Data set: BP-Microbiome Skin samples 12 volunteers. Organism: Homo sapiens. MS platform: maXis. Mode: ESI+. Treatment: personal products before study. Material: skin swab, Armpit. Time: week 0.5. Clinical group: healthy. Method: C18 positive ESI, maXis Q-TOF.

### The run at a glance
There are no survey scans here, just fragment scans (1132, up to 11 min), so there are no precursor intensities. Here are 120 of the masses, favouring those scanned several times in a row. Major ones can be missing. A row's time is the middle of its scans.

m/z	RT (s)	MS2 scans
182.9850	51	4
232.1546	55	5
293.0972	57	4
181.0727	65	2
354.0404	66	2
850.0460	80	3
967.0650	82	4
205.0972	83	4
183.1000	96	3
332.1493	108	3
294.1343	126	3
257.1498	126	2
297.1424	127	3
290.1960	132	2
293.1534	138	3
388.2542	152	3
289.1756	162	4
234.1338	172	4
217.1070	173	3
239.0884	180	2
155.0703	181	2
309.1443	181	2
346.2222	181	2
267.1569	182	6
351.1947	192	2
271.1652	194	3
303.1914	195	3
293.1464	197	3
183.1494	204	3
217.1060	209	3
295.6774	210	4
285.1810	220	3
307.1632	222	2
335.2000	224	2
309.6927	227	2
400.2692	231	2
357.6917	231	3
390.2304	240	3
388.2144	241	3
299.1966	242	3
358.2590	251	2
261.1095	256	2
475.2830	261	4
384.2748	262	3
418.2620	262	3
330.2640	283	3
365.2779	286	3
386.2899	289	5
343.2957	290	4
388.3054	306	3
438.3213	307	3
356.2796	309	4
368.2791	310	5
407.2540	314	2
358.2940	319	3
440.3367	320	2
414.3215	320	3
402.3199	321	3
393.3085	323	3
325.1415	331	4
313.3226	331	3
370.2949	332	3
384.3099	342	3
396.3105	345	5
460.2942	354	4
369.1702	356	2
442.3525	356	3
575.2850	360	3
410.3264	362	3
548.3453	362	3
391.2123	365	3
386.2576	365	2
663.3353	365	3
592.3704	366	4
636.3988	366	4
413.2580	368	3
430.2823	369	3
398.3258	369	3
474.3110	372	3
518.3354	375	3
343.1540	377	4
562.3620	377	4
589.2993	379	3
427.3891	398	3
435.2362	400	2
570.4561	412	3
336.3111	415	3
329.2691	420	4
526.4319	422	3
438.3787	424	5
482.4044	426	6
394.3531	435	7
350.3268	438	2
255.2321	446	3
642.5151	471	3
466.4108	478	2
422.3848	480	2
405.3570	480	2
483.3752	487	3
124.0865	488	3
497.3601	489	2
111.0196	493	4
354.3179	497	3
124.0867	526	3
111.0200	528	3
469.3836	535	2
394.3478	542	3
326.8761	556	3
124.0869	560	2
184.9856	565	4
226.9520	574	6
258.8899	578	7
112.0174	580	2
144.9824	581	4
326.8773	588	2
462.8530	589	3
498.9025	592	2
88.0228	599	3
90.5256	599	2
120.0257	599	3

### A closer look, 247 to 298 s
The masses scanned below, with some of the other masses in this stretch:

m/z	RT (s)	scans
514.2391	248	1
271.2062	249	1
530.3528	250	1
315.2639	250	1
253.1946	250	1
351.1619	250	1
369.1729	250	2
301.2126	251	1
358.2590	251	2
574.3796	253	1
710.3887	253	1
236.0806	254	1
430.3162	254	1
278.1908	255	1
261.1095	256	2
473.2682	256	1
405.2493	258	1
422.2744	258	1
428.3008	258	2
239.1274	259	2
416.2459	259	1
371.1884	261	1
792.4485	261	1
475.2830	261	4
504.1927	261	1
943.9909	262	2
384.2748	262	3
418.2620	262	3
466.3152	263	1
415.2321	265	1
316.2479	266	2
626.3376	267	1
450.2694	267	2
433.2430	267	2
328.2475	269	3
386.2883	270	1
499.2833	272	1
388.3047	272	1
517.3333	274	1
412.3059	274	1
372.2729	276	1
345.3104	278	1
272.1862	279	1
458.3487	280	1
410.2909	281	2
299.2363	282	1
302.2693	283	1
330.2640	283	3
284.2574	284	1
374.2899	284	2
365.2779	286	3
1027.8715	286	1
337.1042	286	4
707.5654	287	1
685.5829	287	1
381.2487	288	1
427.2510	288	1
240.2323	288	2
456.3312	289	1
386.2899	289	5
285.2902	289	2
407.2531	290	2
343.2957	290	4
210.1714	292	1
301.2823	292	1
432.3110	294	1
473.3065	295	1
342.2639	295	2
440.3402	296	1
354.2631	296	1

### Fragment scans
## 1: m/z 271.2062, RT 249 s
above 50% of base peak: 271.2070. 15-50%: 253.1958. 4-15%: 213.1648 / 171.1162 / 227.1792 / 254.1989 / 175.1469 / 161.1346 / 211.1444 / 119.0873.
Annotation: The ion is C19H27O+.
Annotated peaks: 171.1162 C13H15+; 175.1469 C13H19+; 213.1648 C16H21+; 227.1792 C17H23+; 253.1958 C19H25+; 271.2070 C19H27O+ precursor

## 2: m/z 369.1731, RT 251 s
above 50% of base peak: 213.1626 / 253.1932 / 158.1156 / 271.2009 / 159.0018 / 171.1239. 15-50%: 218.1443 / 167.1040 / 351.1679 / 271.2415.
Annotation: The ion is C19H29O5S+. This scan alone may not settle the call. Much of the strong signal is not assigned to this ion.

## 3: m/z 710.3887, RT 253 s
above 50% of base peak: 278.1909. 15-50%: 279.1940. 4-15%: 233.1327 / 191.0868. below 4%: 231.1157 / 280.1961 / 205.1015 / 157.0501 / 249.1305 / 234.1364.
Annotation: Ranked ion formulas (unconfirmed): C33H61NO13P+ 0.21.

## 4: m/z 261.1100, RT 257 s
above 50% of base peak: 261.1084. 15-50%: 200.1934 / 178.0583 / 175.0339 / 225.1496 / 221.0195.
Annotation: Ion formula probably C13H18NaO4+. This scan alone may not settle the call.

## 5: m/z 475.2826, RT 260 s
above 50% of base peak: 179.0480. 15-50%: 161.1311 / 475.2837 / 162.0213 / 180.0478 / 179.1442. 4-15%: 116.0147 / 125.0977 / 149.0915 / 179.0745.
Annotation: Likely formula C23H42N2O6S ([M+H]+, ion C23H43N2O6S+). This scan alone may not settle the call.
Annotated peaks: 149.0915 C5H13N2O3+; 161.1311 C12H17+; 162.0213 C5H8NO3S+; 179.0745 C7H15O3S+; 179.1442 C12H19O+; 180.0478 C9H10NOS+; 475.2837 C23H43N2O6S+ precursor

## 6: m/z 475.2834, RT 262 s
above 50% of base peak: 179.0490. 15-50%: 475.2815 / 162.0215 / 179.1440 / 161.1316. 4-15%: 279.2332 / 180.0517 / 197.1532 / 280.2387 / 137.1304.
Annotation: Likely formula C23H42N2O6S ([M+H]+, ion C23H43N2O6S+). Likely class: Carboxylic acids and derivatives.
Annotated peaks: 161.1316 C12H17+; 162.0215 C5H8NO3S+; 179.1440 C12H19O+; 197.1532 C12H21O2+; 279.2332 C18H31O2+; 475.2815 C23H43N2O6S+ precursor

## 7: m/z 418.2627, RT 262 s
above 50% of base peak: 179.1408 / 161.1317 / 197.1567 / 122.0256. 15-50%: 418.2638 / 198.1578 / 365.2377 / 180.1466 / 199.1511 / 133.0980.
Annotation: The ion is C21H40NO5S+. This scan alone may not settle the call.

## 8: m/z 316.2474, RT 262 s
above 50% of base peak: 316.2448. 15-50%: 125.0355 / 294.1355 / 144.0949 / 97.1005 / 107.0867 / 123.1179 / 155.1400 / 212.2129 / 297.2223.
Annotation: Ion formula probably C17H34NO4+. This scan alone may not settle the call.

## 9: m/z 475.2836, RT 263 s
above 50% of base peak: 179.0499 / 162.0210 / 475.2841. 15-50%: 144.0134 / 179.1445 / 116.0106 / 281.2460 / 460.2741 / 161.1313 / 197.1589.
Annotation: Ion formula probably C23H43N2O6S+.
Ranked candidates for C23H42N2O6S [M+H]+: CCCCCCCCCCCCC=CC(SCC(N)C(=O)NCC(=O)O)C(O)CC(=O)O 19%; something else 81%
Annotated peaks: 161.1313 C12H17+; 162.0210 C5H8NO3S+; 179.1445 C12H19O+; 281.2460 C18H33O2+; 475.2841 C23H43N2O6S+ precursor

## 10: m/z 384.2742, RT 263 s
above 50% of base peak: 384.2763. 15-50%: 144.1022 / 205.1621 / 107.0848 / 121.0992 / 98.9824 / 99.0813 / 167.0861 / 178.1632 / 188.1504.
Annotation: Ion formula probably C21H38NO5+. This scan alone may not settle the call.

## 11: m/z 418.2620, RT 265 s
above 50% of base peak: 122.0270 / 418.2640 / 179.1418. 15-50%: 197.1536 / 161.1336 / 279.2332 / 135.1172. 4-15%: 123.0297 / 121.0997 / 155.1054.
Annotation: Likely formula C21H39NO5S ([M+H]+, ion C21H40NO5S+).
Annotated peaks: 121.0997 C9H13+; 122.0270 C3H8NO2S+; 135.1172 C10H15+; 155.1054 C9H15O2+; 161.1336 C12H17+; 179.1418 C12H19O+; 197.1536 C12H21O2+; 279.2332 C18H31O2+; 418.2640 C21H40NO5S+ precursor

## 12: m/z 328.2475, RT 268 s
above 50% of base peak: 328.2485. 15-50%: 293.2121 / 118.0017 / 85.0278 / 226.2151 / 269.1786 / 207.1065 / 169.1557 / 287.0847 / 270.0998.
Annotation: Ion formula probably C18H34NO4+. This scan alone may not settle the call.

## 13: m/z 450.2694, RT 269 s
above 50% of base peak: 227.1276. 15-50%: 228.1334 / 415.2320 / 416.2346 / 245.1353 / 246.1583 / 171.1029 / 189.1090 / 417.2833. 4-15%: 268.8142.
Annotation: The ion is C21H40NO9+. This scan alone may not settle the call. Much of the strong signal is not assigned to this ion.

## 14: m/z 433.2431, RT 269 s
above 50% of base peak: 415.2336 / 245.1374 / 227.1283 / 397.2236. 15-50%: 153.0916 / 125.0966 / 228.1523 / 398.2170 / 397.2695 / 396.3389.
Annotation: Ion formula probably C21H37O9+.
Annotated peaks: 125.0966 C8H13O+; 153.0916 C9H13O2+; 227.1283 C12H19O4+; 245.1374 C12H21O5+; 397.2236 C21H33O7+; 415.2336 C21H35O8+

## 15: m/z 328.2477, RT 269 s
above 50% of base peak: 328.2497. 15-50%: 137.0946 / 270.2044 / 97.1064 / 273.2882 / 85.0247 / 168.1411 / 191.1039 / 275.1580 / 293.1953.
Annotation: Ion formula probably C18H34NO4+. This scan alone may not settle the call. Much of the strong signal is not assigned to this ion.

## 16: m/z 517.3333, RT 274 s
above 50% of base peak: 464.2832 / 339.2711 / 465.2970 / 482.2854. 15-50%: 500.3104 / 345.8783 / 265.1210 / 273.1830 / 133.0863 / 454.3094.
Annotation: [M+NH4]+ of C26H45NO6S; a weak lead is Taurochenodeoxycholic acid, CC(CCC(=O)NCCS(=O)(=O)O)C1CCC2C3C(O)CC4CC(O)CCC4(C)C3CCC12C or something close to it.
Ranked candidates for C26H45NO6S [M+NH4]+: Taurochenodeoxycholic acid, CC(CCC(=O)NCCS(=O)(=O)O)C1CCC2C3C(O)CC4CC(O)CCC4(C)C3CCC12C 4%; Taurodeoxycholic acid, CC(CCC(=O)NCCS(=O)(=O)O)C1CCC2C3CCC4CC(O)CCC4(C)C3CC(O)C12C 3%; CC(CCC(=O)NCCS(=O)(=O)O)C1CCC2C3C(O)CC4C(O)CCCC4(C)C3CCC12C 3%; something else 90%
Annotated peaks: 339.2711 C21H39OS+; 464.2832 C26H42NO4S+; 465.2970 C22H45N2O6S+

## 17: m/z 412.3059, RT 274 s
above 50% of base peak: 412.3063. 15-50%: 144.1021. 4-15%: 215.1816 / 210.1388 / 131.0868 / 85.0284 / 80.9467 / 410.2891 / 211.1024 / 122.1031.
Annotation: Fragments are those of a acylcarnitine. Mass fits CAR 16:2;O, C23H41NO5, as [M+H]+.
Annotated peaks: 85.0284 C4H5O2+; 131.0868 C10H11+; 144.1021 C7H14NO2+; 412.3063 C23H42NO5+ precursor

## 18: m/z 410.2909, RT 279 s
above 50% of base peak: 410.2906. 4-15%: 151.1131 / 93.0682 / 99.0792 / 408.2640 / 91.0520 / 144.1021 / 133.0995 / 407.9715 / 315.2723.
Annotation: Ion formula probably C23H40NO5+.

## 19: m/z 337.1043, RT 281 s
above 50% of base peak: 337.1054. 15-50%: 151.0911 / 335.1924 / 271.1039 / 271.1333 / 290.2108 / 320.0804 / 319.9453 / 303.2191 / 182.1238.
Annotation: Ion formula probably C18H18NaO5+. Another ion of the same compound would help confirm this. Much of the strong signal is not assigned to this ion.

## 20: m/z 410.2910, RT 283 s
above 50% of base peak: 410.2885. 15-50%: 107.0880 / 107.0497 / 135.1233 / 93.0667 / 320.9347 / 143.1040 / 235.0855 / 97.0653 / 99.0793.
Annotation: Ion formula probably C23H40NO5+. Much of the strong signal is not assigned to this ion.

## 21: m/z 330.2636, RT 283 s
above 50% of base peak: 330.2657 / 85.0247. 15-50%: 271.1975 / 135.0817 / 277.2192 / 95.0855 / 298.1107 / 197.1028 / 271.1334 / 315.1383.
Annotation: Ion formula probably C18H36NO4+. This scan alone may not settle the call. Much of the strong signal is not assigned to this ion.

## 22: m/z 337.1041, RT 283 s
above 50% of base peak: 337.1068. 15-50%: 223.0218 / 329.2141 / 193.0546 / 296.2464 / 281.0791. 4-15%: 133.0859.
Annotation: Ion formula probably C18H18NaO5+. Another ion of the same compound would help confirm this.

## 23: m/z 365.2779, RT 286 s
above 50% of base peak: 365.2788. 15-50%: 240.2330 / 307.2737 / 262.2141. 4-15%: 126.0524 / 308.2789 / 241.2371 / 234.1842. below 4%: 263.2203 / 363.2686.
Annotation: [M+Na]+ of C19H38N2O3: Lauramidopropyl betaine, CCCCCCCCCCCC(=O)NCCC[N+](C)(C)CC(=O)[O-], or an isomer much like it. Likely class: Carboxylic acids and derivatives.
Annotated peaks: 126.0524 C4H9NNaO2+; 234.1842 C13H25NNaO+; 240.2330 C15H30NO+; 365.2788 C19H38N2NaO3+ precursor

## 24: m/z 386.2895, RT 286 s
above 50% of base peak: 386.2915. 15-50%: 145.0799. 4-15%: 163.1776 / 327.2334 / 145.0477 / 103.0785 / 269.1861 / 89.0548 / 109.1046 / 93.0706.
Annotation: Ion formula probably C21H40NO5+. This scan alone may not settle the call.

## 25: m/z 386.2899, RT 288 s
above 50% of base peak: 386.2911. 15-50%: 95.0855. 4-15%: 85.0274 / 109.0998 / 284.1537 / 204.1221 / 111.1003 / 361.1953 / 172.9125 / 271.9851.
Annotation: Ion formula probably C21H40NO5+.

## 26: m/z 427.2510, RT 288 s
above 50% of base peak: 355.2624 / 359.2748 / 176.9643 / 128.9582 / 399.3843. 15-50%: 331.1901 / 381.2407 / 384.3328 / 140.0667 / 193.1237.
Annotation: No confident match or formula.

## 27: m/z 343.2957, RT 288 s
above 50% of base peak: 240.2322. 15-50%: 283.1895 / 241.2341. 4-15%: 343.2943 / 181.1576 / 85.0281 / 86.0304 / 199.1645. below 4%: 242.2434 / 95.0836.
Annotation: Appears at about the same time as scan 23, and the two masses fit one molecule, C19H38N2O3, as [M+Na]+ there and [M+H]+ here. The ion is then C19H39N2O3+.
Annotated peaks: 85.0281 C4H5O2+; 181.1576 C12H21O+; 240.2322 C15H30NO+; 343.2943 C19H39N2O3+ precursor

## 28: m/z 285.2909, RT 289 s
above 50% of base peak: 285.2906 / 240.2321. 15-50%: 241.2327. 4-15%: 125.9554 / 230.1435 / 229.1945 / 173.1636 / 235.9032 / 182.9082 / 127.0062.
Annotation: Likely formula C17H36N2O ([M+H]+, ion C17H37N2O+). This scan alone may not settle the call.
Ranked candidates for C17H36N2O [M+H]+: N-[3-(Dimethylamino)propyl]dodecanamide, CCCCCCCCCCCC(=O)NCCCN(C)C 15%; something else 85%
Annotated peaks: 173.1636 C9H21N2O+; 240.2321 C15H30NO+; 285.2906 C17H37N2O+ precursor

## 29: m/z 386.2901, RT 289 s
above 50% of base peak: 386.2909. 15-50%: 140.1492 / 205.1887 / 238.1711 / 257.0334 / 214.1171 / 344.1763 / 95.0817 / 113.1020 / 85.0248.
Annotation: Ion formula probably C21H40NO5+. This scan alone may not settle the call. Much of the strong signal is not assigned to this ion.

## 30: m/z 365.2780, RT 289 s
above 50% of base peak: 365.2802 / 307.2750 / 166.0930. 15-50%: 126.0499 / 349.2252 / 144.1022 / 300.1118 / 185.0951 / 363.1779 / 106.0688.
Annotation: Ion formula probably C19H38N2NaO3+. This scan alone may not settle the call. Much of the strong signal is not assigned to this ion.

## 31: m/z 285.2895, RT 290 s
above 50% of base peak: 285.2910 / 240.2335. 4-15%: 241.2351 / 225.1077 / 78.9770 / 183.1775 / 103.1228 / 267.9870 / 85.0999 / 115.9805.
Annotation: Likely formula C17H36N2O ([M+H]+, ion C17H37N2O+).
Ranked candidates for C17H36N2O [M+H]+: N-[3-(ethylamino)propyl]dodecanamide, CCCCCCCCCCCC(=O)NCCCNCC 17%; N-[3-(Dimethylamino)propyl]dodecanamide, CCCCCCCCCCCC(=O)NCCCN(C)C 11%; N-[2-(dimethylamino)ethyl]tridecanamide, CCCCCCCCCCCCC(=O)NCCN(C)C 5%; N-[2-(ethylamino)ethyl]tridecanamide, CCCCCCCCCCCCC(=O)NCCNCC 4%; something else 63%
Annotated peaks: 85.0999 C6H13+; 103.1228 C5H15N2+; 240.2335 C15H30NO+; 285.2910 C17H37N2O+ precursor

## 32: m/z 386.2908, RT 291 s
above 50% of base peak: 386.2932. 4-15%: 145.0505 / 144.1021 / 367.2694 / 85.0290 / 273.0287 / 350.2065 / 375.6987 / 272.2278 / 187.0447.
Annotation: Lipid: CAR 14:1;O (C21H39NO5, [M+H]+).
Annotated peaks: 85.0290 C4H5O2+; 144.1021 C7H14NO2+; 145.0505 C6H9O4+; 386.2932 C21H40NO5+ precursor

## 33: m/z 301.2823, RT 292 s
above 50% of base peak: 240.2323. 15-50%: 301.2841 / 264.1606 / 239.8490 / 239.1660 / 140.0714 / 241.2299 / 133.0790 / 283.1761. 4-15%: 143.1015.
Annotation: Ion formula probably C17H37N2O2+. This scan alone may not settle the call.

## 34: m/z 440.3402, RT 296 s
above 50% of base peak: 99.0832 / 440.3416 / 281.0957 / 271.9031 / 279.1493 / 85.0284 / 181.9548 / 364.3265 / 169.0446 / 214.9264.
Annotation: By mass alone: 85.0284 C4H5O2+.

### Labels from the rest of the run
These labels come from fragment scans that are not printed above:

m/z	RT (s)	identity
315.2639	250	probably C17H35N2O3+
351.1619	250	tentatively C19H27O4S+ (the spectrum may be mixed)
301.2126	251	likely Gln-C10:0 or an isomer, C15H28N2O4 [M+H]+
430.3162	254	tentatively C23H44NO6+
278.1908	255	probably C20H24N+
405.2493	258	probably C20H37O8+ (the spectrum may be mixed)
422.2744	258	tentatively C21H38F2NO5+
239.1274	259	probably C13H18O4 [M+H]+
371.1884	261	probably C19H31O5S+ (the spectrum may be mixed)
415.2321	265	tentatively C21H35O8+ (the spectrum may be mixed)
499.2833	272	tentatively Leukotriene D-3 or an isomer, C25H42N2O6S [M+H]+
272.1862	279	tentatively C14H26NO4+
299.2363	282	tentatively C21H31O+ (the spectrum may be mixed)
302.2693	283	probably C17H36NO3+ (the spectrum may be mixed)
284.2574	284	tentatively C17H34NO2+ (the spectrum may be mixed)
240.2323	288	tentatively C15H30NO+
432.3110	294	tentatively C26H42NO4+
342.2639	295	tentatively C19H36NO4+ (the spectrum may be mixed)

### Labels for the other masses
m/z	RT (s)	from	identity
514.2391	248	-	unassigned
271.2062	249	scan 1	C19H27O+
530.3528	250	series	probably an ethoxylated polymer, one of a series 44.026 Da apart in neutral mass
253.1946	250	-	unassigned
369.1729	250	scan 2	probably C19H29O5S+ (the spectrum may be mixed)
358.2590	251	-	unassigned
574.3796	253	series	probably an ethoxylated polymer, one of a series 44.026 Da apart in neutral mass
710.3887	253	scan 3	unassigned
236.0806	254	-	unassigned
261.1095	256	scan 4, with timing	probably [M+Na]+ of the molecule that gives 239.1274 (C13H18O4)
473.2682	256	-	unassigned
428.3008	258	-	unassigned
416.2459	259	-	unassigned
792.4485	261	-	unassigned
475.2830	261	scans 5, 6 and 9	probably C23H42N2O6S [M+H]+
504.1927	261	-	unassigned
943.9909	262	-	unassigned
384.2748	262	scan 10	tentatively C21H38NO5+
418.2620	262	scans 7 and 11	probably C21H39NO5S [M+H]+
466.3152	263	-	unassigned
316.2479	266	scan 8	tentatively C17H34NO4+
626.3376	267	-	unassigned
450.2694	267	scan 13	probably C21H40NO9+ (the spectrum may be mixed)
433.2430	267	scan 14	tentatively C21H37O9+
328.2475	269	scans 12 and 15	tentatively C18H34NO4+
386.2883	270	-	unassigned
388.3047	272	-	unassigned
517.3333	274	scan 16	tentatively Taurochenodeoxycholic acid or an isomer, C26H45NO6S [M+NH4]+
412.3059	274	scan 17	CAR 16:2;O, C23H41NO5 [M+H]+
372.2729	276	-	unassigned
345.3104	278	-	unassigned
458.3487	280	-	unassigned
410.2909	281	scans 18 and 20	tentatively C23H40NO5+
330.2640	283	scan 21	tentatively C18H36NO4+ (the spectrum may be mixed)
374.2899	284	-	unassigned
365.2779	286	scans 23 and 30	Lauramidopropyl betaine or an isomer, C19H38N2O3 [M+Na]+, usually a lab contaminant
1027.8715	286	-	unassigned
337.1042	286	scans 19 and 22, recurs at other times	tentatively C18H18NaO5+ (the spectrum may be mixed) (perhaps background, or a peak's tail)
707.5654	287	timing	probably [2M+Na]+ of the molecule that gives 365.2779 (Lauramidopropyl betaine or an isomer), usually a lab contaminant
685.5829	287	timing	probably [2M+H]+ of the molecule that gives 365.2779 (Lauramidopropyl betaine or an isomer), usually a lab contaminant
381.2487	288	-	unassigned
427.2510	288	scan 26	unassigned
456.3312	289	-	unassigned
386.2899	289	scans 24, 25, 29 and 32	CAR 14:1;O, C21H39NO5 [M+H]+
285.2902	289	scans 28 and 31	probably C17H36N2O [M+H]+
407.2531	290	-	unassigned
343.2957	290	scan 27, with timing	probably [M+H]+ of the molecule that gives 365.2779 (Lauramidopropyl betaine or an isomer), usually a lab contaminant
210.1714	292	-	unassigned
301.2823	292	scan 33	tentatively C17H37N2O2+
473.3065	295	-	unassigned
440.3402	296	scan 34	unassigned
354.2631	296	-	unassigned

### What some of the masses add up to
- At 259 s, 2 masses probably come from one molecule, C13H18O4: 239.1274 [M+H]+ and 261.1095 [M+Na]+.
- At 286 s, 4 masses probably come from one molecule, Lauramidopropyl betaine or an isomer (C19H38N2O3), usually a lab contaminant: 365.2779 [M+Na]+, 343.2957 [M+H]+, 685.5829 [2M+H]+ and 707.5654 [2M+Na]+.